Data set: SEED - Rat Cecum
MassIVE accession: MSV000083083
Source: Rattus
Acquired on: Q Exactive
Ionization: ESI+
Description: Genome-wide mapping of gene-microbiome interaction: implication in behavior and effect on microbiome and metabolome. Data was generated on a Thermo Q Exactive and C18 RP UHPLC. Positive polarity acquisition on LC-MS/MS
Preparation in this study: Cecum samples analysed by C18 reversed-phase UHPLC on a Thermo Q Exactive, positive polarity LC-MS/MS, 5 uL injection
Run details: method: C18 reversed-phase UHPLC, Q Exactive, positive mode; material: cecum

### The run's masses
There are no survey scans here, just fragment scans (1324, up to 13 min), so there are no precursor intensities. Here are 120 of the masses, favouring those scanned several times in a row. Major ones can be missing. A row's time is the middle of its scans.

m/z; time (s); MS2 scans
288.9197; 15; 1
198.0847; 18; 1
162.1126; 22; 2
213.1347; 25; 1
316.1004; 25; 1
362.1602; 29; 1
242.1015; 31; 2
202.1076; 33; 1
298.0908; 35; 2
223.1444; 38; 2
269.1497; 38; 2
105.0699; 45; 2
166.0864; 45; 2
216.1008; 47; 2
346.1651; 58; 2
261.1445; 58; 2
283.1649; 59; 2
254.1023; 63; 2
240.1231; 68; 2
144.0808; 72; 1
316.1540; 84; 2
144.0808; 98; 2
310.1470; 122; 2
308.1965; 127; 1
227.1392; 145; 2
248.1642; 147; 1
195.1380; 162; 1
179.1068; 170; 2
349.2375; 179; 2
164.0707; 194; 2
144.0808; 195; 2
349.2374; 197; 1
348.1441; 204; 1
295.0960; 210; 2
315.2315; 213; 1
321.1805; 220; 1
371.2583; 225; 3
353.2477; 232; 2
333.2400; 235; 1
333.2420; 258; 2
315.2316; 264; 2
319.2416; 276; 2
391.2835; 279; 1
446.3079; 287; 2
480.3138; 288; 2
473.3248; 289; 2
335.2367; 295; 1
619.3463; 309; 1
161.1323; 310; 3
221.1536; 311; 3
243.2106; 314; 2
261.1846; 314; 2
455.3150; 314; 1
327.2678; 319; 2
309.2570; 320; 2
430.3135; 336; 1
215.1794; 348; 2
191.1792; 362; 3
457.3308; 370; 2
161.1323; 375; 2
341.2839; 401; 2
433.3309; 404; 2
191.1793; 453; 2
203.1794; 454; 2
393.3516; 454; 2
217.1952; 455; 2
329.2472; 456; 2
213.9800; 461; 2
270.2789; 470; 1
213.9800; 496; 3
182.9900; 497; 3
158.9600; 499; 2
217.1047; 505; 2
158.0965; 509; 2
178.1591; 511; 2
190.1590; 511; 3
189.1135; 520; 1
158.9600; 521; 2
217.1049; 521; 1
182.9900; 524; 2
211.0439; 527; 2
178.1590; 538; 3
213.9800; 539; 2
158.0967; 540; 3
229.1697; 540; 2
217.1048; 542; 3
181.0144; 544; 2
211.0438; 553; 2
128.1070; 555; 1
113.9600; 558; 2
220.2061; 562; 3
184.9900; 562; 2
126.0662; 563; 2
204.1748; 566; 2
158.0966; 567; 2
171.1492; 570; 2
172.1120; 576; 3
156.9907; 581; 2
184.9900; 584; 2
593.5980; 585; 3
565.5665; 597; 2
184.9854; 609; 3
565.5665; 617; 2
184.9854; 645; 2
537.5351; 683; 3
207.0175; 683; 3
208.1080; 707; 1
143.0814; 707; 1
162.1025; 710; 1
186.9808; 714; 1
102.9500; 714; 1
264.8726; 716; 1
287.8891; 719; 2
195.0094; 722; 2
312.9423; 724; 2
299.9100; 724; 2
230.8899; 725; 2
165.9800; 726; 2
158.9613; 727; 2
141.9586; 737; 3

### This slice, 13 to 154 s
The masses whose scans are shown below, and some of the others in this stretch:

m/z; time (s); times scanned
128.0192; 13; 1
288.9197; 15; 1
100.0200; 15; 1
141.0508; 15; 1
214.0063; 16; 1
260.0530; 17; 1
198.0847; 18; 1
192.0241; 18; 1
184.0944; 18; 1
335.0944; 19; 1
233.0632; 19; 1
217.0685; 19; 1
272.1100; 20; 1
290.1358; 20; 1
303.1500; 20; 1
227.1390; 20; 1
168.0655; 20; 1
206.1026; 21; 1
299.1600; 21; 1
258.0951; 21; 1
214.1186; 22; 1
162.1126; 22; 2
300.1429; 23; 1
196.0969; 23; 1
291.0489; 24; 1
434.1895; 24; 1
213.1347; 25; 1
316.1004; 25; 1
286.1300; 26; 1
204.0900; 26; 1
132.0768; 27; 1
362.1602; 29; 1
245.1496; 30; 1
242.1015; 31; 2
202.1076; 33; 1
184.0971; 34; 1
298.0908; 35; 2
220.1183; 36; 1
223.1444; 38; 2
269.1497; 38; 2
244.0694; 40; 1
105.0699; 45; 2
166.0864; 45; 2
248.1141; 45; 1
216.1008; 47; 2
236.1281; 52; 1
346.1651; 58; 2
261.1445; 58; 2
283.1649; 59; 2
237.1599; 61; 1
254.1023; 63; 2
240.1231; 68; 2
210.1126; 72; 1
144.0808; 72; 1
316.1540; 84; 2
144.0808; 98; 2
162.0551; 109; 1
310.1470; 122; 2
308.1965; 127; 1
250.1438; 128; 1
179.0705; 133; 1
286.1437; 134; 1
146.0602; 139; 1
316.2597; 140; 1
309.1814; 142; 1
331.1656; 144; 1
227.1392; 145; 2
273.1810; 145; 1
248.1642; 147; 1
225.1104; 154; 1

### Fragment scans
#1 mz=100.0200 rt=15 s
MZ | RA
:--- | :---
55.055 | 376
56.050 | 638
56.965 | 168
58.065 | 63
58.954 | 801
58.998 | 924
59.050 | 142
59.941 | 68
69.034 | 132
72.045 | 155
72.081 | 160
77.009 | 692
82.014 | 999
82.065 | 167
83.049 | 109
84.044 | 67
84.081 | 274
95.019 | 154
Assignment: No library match. No confident formula.

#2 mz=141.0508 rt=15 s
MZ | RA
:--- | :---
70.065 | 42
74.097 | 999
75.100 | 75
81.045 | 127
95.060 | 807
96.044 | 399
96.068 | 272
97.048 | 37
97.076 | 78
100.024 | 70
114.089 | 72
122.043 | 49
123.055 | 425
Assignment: Reads as magnesium adduct ion (MgC4H9N2O2+). A better scan would help confirm this. Estimated probability 0.75.

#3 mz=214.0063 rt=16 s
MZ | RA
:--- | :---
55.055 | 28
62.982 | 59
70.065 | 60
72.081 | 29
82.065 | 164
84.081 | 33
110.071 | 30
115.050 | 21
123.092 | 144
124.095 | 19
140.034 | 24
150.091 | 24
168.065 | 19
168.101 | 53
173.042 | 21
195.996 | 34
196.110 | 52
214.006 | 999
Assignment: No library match. No confident formula. Neutral losses: H2O to 195.996.

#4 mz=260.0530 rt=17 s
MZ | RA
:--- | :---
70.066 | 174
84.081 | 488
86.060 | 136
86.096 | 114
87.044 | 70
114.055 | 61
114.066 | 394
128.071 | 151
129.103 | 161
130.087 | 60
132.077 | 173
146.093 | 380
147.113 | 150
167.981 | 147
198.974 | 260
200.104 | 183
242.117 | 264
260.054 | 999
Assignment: Ion formula probably C11H11NNaO5+. This ion alone may not settle the call.

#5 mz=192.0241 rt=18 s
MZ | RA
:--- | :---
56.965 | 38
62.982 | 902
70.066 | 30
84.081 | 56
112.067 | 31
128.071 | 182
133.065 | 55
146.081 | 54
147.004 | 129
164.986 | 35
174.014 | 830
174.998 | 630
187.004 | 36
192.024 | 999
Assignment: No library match. No confident formula. Neutral losses: NH3 to 174.998, H2O to 174.014, CH3NO to 147.004, C5H7NO3 to 62.982.

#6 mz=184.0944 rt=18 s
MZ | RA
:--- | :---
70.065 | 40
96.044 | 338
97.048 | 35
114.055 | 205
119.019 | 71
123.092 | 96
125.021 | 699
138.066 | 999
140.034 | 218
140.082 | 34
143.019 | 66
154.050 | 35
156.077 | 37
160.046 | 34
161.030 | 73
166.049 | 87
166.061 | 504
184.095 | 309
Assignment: [M+Na]+ of C7H15NO3; best candidate, uncertain: Carnitine, C[N+](C)(C)CC(O)CC(=O)O. Estimated probability 0.54.
Chance of each structure for C7H16NO3 [M+Na]+:
- Carnitine, C[N+](C)(C)CC(O)CC(=O)O (54%)
- something else (46%)
Assigned peaks:
- 70.065 C4H8N+
- 96.044 C5H6NO+
- 114.055 C5H8NO2+
- 125.021 C4H6NaO3+ (loss of C3H9N)
- 184.095 precursor

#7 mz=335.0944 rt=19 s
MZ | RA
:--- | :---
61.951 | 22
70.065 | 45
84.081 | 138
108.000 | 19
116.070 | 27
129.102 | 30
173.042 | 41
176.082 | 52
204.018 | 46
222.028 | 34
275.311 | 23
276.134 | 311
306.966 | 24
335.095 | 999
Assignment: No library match. No confident formula. Neutral losses: C6H10O5 to 173.042. By mass alone: 129.102 C6H13N2O+, 116.070 C5H10NO2+, 84.081 C5H10N+, 70.065 C4H8N+.

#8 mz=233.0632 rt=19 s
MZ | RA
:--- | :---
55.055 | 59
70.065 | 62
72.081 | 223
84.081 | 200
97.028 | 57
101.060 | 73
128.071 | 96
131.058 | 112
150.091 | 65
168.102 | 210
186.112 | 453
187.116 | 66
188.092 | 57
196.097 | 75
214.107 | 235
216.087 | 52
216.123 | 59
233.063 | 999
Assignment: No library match. No confident formula. By mass alone: 128.071 C6H10NO2+, 101.060 C5H9O2+, 70.065 C4H8N+, 55.055 C4H7+.

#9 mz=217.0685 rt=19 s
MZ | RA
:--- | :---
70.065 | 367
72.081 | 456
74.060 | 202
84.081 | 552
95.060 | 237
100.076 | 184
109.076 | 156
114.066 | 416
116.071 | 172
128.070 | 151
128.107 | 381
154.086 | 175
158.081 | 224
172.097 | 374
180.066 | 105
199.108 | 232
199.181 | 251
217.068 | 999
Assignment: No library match. No confident formula. By mass alone: 114.066 C4H8N3O+, 109.076 C6H9N2+, 95.060 C5H7N2+, 74.060 C3H8NO+, 70.065 C4H8N+.

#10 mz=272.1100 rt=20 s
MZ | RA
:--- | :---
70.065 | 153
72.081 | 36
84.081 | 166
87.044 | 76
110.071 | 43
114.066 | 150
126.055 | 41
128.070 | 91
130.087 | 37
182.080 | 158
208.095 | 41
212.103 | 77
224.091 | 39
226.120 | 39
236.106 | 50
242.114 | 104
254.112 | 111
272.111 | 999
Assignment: Ion formula probably C10H19NNaO6+. This ion alone may not settle the call. Estimated probability 0.87.
Assigned peaks:
- 70.065 C4H8N+
- 72.081 C4H10N+
- 84.081 C5H10N+
- 87.044 C4H7O2+
- 126.055 C6H8NO2+
- 128.070 C6H10NO2+
- 130.087 C6H12NO2+
- 182.080 C7H13NNaO3+ (loss of C3H6O3)
- 272.111 precursor

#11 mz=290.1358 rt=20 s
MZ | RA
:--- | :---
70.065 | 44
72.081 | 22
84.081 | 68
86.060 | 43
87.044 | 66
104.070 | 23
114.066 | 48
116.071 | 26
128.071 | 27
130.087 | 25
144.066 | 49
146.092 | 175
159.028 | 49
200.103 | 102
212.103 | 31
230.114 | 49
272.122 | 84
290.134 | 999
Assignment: Ion formula probably C11H20N3O6+. A better scan would help confirm this. Estimated probability 0.76.
Assigned peaks:
- 70.065 C4H8N+
- 72.081 C4H10N+
- 84.081 C5H10N+
- 86.060 C4H8NO+
- 87.044 C4H7O2+
- 104.070 C4H10NO2+
- 114.066 C4H8N3O+
- 116.071 C5H10NO2+
- 128.071 C6H10NO2+
- 130.087 C6H12NO2+
- 144.066 C6H10NO3+
- 146.092 C5H12N3O2+
- 159.028 C4H5N3O4+•
- 200.103 C8H14N3O3+ (loss of C3H6O3)
- 212.103 C9H14N3O3+ (loss of C2H6O3)
- 230.114 C9H16N3O4+ (loss of C2H4O2)
- 290.134 precursor

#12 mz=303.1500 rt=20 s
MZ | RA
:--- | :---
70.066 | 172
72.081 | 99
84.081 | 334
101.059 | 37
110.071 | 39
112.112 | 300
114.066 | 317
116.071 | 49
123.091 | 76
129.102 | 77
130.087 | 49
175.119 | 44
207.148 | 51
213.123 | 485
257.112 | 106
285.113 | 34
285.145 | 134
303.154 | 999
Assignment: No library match. No confident formula. By mass alone: 130.087 C6H12NO2+, 123.091 C7H11N2+, 116.071 C5H10NO2+, 114.066 C4H8N3O+, 112.112 C7H14N+, 110.071 C5H8N3+, 84.081 C5H10N+, 72.081 C4H10N+, 70.066 C4H8N+.

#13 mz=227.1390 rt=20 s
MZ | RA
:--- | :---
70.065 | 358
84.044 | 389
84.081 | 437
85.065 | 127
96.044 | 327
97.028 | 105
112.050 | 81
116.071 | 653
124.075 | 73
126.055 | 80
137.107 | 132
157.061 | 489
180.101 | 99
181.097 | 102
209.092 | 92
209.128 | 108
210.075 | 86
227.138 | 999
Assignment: Likely formula C11H18N2O3 ([M+H]+, ion C11H19N2O3+). Estimated probability 0.77. Likely class: Carboxylic acids and derivatives.
Assigned peaks:
- 70.065 C4H8N+
- 84.044 C4H6NO+
- 84.081 C5H10N+
- 85.065 C5H9O+
- 96.044 C5H6NO+
- 97.028 C5H5O2+
- 116.071 C5H10NO2+
- 124.075 C7H10NO+
- 126.055 C6H8NO2+
- 137.107 C8H13N2+ (loss of C3H6O3)
- 157.061 C6H9N2O3+ (loss of C5H10)
- 180.101 C10H14NO2+ (loss of CH5NO)
- 181.097 C9H13N2O2+ (loss of C2H6O)
- 209.128 C11H17N2O2+ (loss of H2O)
- 227.138 precursor

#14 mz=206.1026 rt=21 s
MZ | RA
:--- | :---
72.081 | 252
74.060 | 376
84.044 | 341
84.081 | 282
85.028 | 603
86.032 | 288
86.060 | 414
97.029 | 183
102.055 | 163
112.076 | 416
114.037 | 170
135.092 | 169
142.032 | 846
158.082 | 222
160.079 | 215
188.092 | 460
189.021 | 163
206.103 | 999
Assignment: Composition C8H16NO5+; not identified further. Estimated probability 0.94.
Assigned peaks:
- 72.081 C4H10N+
- 74.060 C3H8NO+
- 84.044 C4H6NO+
- 84.081 C5H10N+
- 85.028 C4H5O2+
- 86.060 C4H8NO+
- 97.029 C5H5O2+
- 102.055 C4H8NO2+
- 112.076 C6H10NO+ (loss of C2H6O4)
- 158.082 C7H12NO3+ (loss of CH4O2)
- 188.092 C8H14NO4+ (loss of H2O)
- 206.103 precursor

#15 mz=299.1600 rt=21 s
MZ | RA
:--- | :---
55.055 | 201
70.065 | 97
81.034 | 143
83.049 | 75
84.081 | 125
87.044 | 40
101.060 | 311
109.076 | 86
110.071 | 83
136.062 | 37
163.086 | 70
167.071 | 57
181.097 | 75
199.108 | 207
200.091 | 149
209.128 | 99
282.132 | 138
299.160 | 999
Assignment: Ion formula probably C14H23N2O5+. A better scan would help confirm this. Estimated probability 0.82.
Assigned peaks:
- 55.055 C4H7+
- 70.065 C4H8N+
- 81.034 C5H5O+
- 83.049 C5H7O+
- 84.081 C5H10N+
- 87.044 C4H7O2+
- 101.060 C5H9O2+
- 109.076 C6H9N2+
- 163.086 C9H11N2O+
- 167.071 C9H11O3+
- 181.097 C9H13N2O2+
- 199.108 C9H15N2O3+
- 200.091 C9H14NO4+ (loss of C5H9NO)
- 209.128 C11H17N2O2+ (loss of C3H6O3)
- 282.132 C14H20NO5+ (loss of NH3)
- 299.160 precursor

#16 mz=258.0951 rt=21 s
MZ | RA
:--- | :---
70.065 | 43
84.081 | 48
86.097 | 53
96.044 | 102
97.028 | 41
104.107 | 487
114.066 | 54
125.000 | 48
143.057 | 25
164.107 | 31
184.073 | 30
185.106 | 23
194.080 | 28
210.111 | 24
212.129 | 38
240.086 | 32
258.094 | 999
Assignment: Ion formula probably C9H17NNaO6+. This ion alone may not settle the call. Estimated probability 0.61.
Assigned peaks:
- 70.065 C4H8N+
- 84.081 C5H10N+
- 86.097 C5H12N+
- 96.044 C5H6NO+
- 97.028 C5H5O2+
- 104.107 C5H14NO+
- 258.094 precursor

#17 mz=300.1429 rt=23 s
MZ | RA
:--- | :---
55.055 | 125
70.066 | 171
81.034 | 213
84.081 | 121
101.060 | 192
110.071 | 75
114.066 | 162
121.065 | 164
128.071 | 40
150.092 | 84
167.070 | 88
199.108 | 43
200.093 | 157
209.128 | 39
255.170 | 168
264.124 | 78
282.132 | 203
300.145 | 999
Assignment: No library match. No confident formula. Neutral losses: H2O to 282.132. By mass alone: 150.092 C9H12NO+, 128.071 C6H10NO2+, 121.065 C8H9O+, 114.066 C4H8N3O+, 110.071 C5H8N3+, 101.060 C5H9O2+, 84.081 C5H10N+, 81.034 C5H5O+, 70.066 C4H8N+, 55.055 C4H7+.

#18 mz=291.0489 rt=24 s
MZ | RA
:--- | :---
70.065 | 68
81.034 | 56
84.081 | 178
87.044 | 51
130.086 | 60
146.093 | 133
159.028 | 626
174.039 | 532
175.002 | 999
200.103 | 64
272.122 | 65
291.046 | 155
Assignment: [M+K]+ of C10H12N4O4; best candidate, uncertain: Deoxyinosine, O=c1[nH]cnc2c1ncn2C1CC(O)C(CO)O1. Estimated probability 0.62.
Chance of each structure for C10H12N4O4 [M+K]+:
- Deoxyinosine, O=c1[nH]cnc2c1ncn2C1CC(O)C(CO)O1 (62%)
- something else (38%)
Assigned peaks:
- 70.065 C4H8N+
- 81.034 C5H5O+
- 84.081 C5H10N+
- 87.044 C4H7O2+
- 174.039 C4H6N4O4+•
- 291.046 precursor

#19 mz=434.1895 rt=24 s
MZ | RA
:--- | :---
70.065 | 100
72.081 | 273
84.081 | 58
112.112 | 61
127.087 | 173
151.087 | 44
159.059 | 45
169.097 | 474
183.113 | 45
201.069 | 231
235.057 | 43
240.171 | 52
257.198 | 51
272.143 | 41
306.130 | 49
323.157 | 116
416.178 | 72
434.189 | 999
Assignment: Likely formula C17H31N5O4S2 ([M+H]+, ion C17H32N5O4S2+). Estimated probability 0.87. Likely class: Carboxylic acids and derivatives.
Assigned peaks:
- 70.065 C4H8N+
- 72.081 C4H10N+
- 84.081 C5H10N+
- 112.112 C7H14N+
- 127.087 C6H11N2O+
- 151.087 C8H11N2O+
- 159.059 C6H11N2OS+
- 169.097 C8H13N2O2+
- 183.113 C9H15N2O2+
- 240.171 C12H22N3O2+
- 257.198 C12H25N4O2+
- 272.143 C12H22N3O2S+
- 306.130 C12H24N3O2S2+
- 323.157 C12H27N4O2S2+
- 416.178 C17H30N5O3S2+ (loss of H2O)
- 434.189 precursor

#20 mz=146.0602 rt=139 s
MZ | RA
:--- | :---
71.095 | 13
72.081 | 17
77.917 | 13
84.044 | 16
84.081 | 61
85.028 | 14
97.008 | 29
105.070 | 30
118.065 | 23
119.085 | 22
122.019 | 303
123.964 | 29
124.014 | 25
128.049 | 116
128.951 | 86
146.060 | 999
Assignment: Composition C9H8NO+; not identified further.

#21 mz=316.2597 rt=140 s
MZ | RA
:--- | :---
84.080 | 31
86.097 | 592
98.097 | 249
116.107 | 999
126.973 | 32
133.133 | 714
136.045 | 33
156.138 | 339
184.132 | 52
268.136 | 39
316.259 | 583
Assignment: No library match. Tentative formulas, best first: C16H34N3O3+, score 0.70. The first would be C16H33N3O3 as [M+H]+. Assuming C16H34N3O3+: fragments: 184.132 C10H18NO2+, 156.138 C9H18NO+, 133.133 C6H17N2O+, 116.107 C6H14NO+, 98.097 C6H12N+, 86.097 C5H12N+.

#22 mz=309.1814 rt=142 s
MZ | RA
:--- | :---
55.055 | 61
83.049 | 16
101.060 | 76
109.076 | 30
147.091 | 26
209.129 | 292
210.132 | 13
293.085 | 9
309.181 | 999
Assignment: Ion formula probably C16H25N2O4+. Estimated probability 0.58.
Assigned peaks:
- 55.055 C4H7+
- 83.049 C5H7O+
- 101.060 C5H9O2+
- 109.076 C6H9N2+
- 147.091 C9H11N2+
- 209.129 C11H17N2O2+
- 309.181 precursor

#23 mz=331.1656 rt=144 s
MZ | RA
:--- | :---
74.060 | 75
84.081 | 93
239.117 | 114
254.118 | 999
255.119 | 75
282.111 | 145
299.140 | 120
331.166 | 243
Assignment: Ion formula probably C18H23N2O4+. Estimated probability 0.62.
Assigned peaks:
- 74.060 C3H8NO+
- 84.081 C5H10N+
- 239.117 C15H15N2O+ (loss of C3H8O3)
- 254.118 C16H16NO2+ (loss of C2H7NO2)
- 282.111 C17H16NO3+
- 299.140 C17H19N2O3+ (loss of CH4O)
- 331.166 precursor

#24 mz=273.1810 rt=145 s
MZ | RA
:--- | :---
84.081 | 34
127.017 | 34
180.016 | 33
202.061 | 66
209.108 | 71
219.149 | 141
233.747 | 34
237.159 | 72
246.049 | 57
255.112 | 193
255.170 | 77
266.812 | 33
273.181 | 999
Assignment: Ion formula probably C13H25N2O4+.

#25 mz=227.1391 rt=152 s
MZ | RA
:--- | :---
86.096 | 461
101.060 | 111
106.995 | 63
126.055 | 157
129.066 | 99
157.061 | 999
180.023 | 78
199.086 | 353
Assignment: [M+H]+ of C11H18N2O3, probably pentobarbital, CCCC(C)C1(CC)C(=O)NC(=O)NC1=O. Estimated probability 0.72.
Chance of each structure for C11H18N2O3 [M+H]+:
- pentobarbital, CCCC(C)C1(CC)C(=O)NC(=O)NC1=O (72%)
- 5-ethyl-5-pentan-3-yl-1,3-diazinane-2,4,6-trione, CCC(CC)C1(CC)C(=O)NC(=O)NC1=O (5%)
- something else (23%)
Assigned peaks:
- 86.096 C5H12N+
- 101.060 C5H9O2+
- 126.055 C6H8NO2+
- 129.066 C5H9N2O2+ (loss of C6H10O)
- 157.061 C6H9N2O3+ (piece *C1(CC)C(=O)NC(=O)NC1=O)

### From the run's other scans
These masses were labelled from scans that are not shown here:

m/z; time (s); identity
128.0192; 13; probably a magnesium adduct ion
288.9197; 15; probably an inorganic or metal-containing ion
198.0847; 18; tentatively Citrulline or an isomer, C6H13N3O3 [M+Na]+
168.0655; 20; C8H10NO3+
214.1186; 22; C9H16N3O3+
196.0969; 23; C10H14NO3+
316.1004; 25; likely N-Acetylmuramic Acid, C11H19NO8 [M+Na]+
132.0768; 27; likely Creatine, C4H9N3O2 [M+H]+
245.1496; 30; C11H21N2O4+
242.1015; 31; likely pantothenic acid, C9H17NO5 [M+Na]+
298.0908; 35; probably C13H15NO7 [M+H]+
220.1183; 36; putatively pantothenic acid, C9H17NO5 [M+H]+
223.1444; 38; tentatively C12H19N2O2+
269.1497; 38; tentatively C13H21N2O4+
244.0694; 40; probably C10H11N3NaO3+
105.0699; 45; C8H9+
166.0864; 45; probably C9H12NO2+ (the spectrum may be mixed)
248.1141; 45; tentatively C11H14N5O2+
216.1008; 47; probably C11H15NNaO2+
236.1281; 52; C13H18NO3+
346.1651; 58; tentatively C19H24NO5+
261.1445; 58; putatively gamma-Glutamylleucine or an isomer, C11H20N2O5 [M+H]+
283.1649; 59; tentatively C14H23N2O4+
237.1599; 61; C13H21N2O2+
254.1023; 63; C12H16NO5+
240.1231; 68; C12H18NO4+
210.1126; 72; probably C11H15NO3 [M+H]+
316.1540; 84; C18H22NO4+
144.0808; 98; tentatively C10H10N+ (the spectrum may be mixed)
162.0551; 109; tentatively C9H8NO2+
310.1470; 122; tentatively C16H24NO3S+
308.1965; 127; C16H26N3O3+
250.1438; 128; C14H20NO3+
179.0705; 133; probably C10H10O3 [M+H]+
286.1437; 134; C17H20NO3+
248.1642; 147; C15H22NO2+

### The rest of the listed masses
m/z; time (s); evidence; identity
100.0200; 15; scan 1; unassigned
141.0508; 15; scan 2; probably a magnesium adduct ion
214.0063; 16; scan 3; unassigned
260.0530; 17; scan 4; tentatively C11H11NNaO5+
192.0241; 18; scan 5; unassigned
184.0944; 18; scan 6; tentatively Carnitine, C7H15NO3 [M+Na]+
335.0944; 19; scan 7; unassigned
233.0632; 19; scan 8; unassigned
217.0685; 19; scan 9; unassigned
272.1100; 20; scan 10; tentatively C10H19NNaO6+
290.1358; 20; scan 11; tentatively C11H20N3O6+
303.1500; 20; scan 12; unassigned
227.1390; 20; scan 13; probably C11H18N2O3 [M+H]+
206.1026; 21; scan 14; C8H16NO5+
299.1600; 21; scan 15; tentatively C14H23N2O5+
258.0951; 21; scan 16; tentatively C9H17NNaO6+
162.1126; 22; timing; probably [M+H]+ of the molecule that gives 184.0944 (tentatively Carnitine)
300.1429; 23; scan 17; unassigned
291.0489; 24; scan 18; tentatively Deoxyinosine, C10H12N4O4 [M+K]+
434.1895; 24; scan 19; probably C17H31N5O4S2 [M+H]+
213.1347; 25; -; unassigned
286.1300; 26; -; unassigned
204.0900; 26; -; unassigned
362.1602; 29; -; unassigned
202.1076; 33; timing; probably [M+H-H2O]+ of the molecule that gives 220.1183 (putatively pantothenic acid)
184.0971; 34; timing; probably [M+H-2H2O]+ of the molecule that gives 220.1183 (putatively pantothenic acid)
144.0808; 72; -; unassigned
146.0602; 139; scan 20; probably C9H8NO+
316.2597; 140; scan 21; unassigned
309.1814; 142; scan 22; tentatively C16H25N2O4+
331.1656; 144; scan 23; tentatively C18H23N2O4+
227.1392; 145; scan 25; likely pentobarbital, C11H18N2O3 [M+H]+
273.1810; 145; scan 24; tentatively C13H25N2O4+
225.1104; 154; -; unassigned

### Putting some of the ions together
- At 18 s, 2 masses probably come from one molecule, tentatively Carnitine (C7H15NO3): 184.0944 [M+Na]+ and 162.1126 [M+H]+.
- At 36 s, 3 masses probably come from one molecule, putatively pantothenic acid (C9H17NO5): 220.1183 [M+H]+, 202.1076 [M+H-H2O]+ and 184.0971 [M+H-2H2O]+.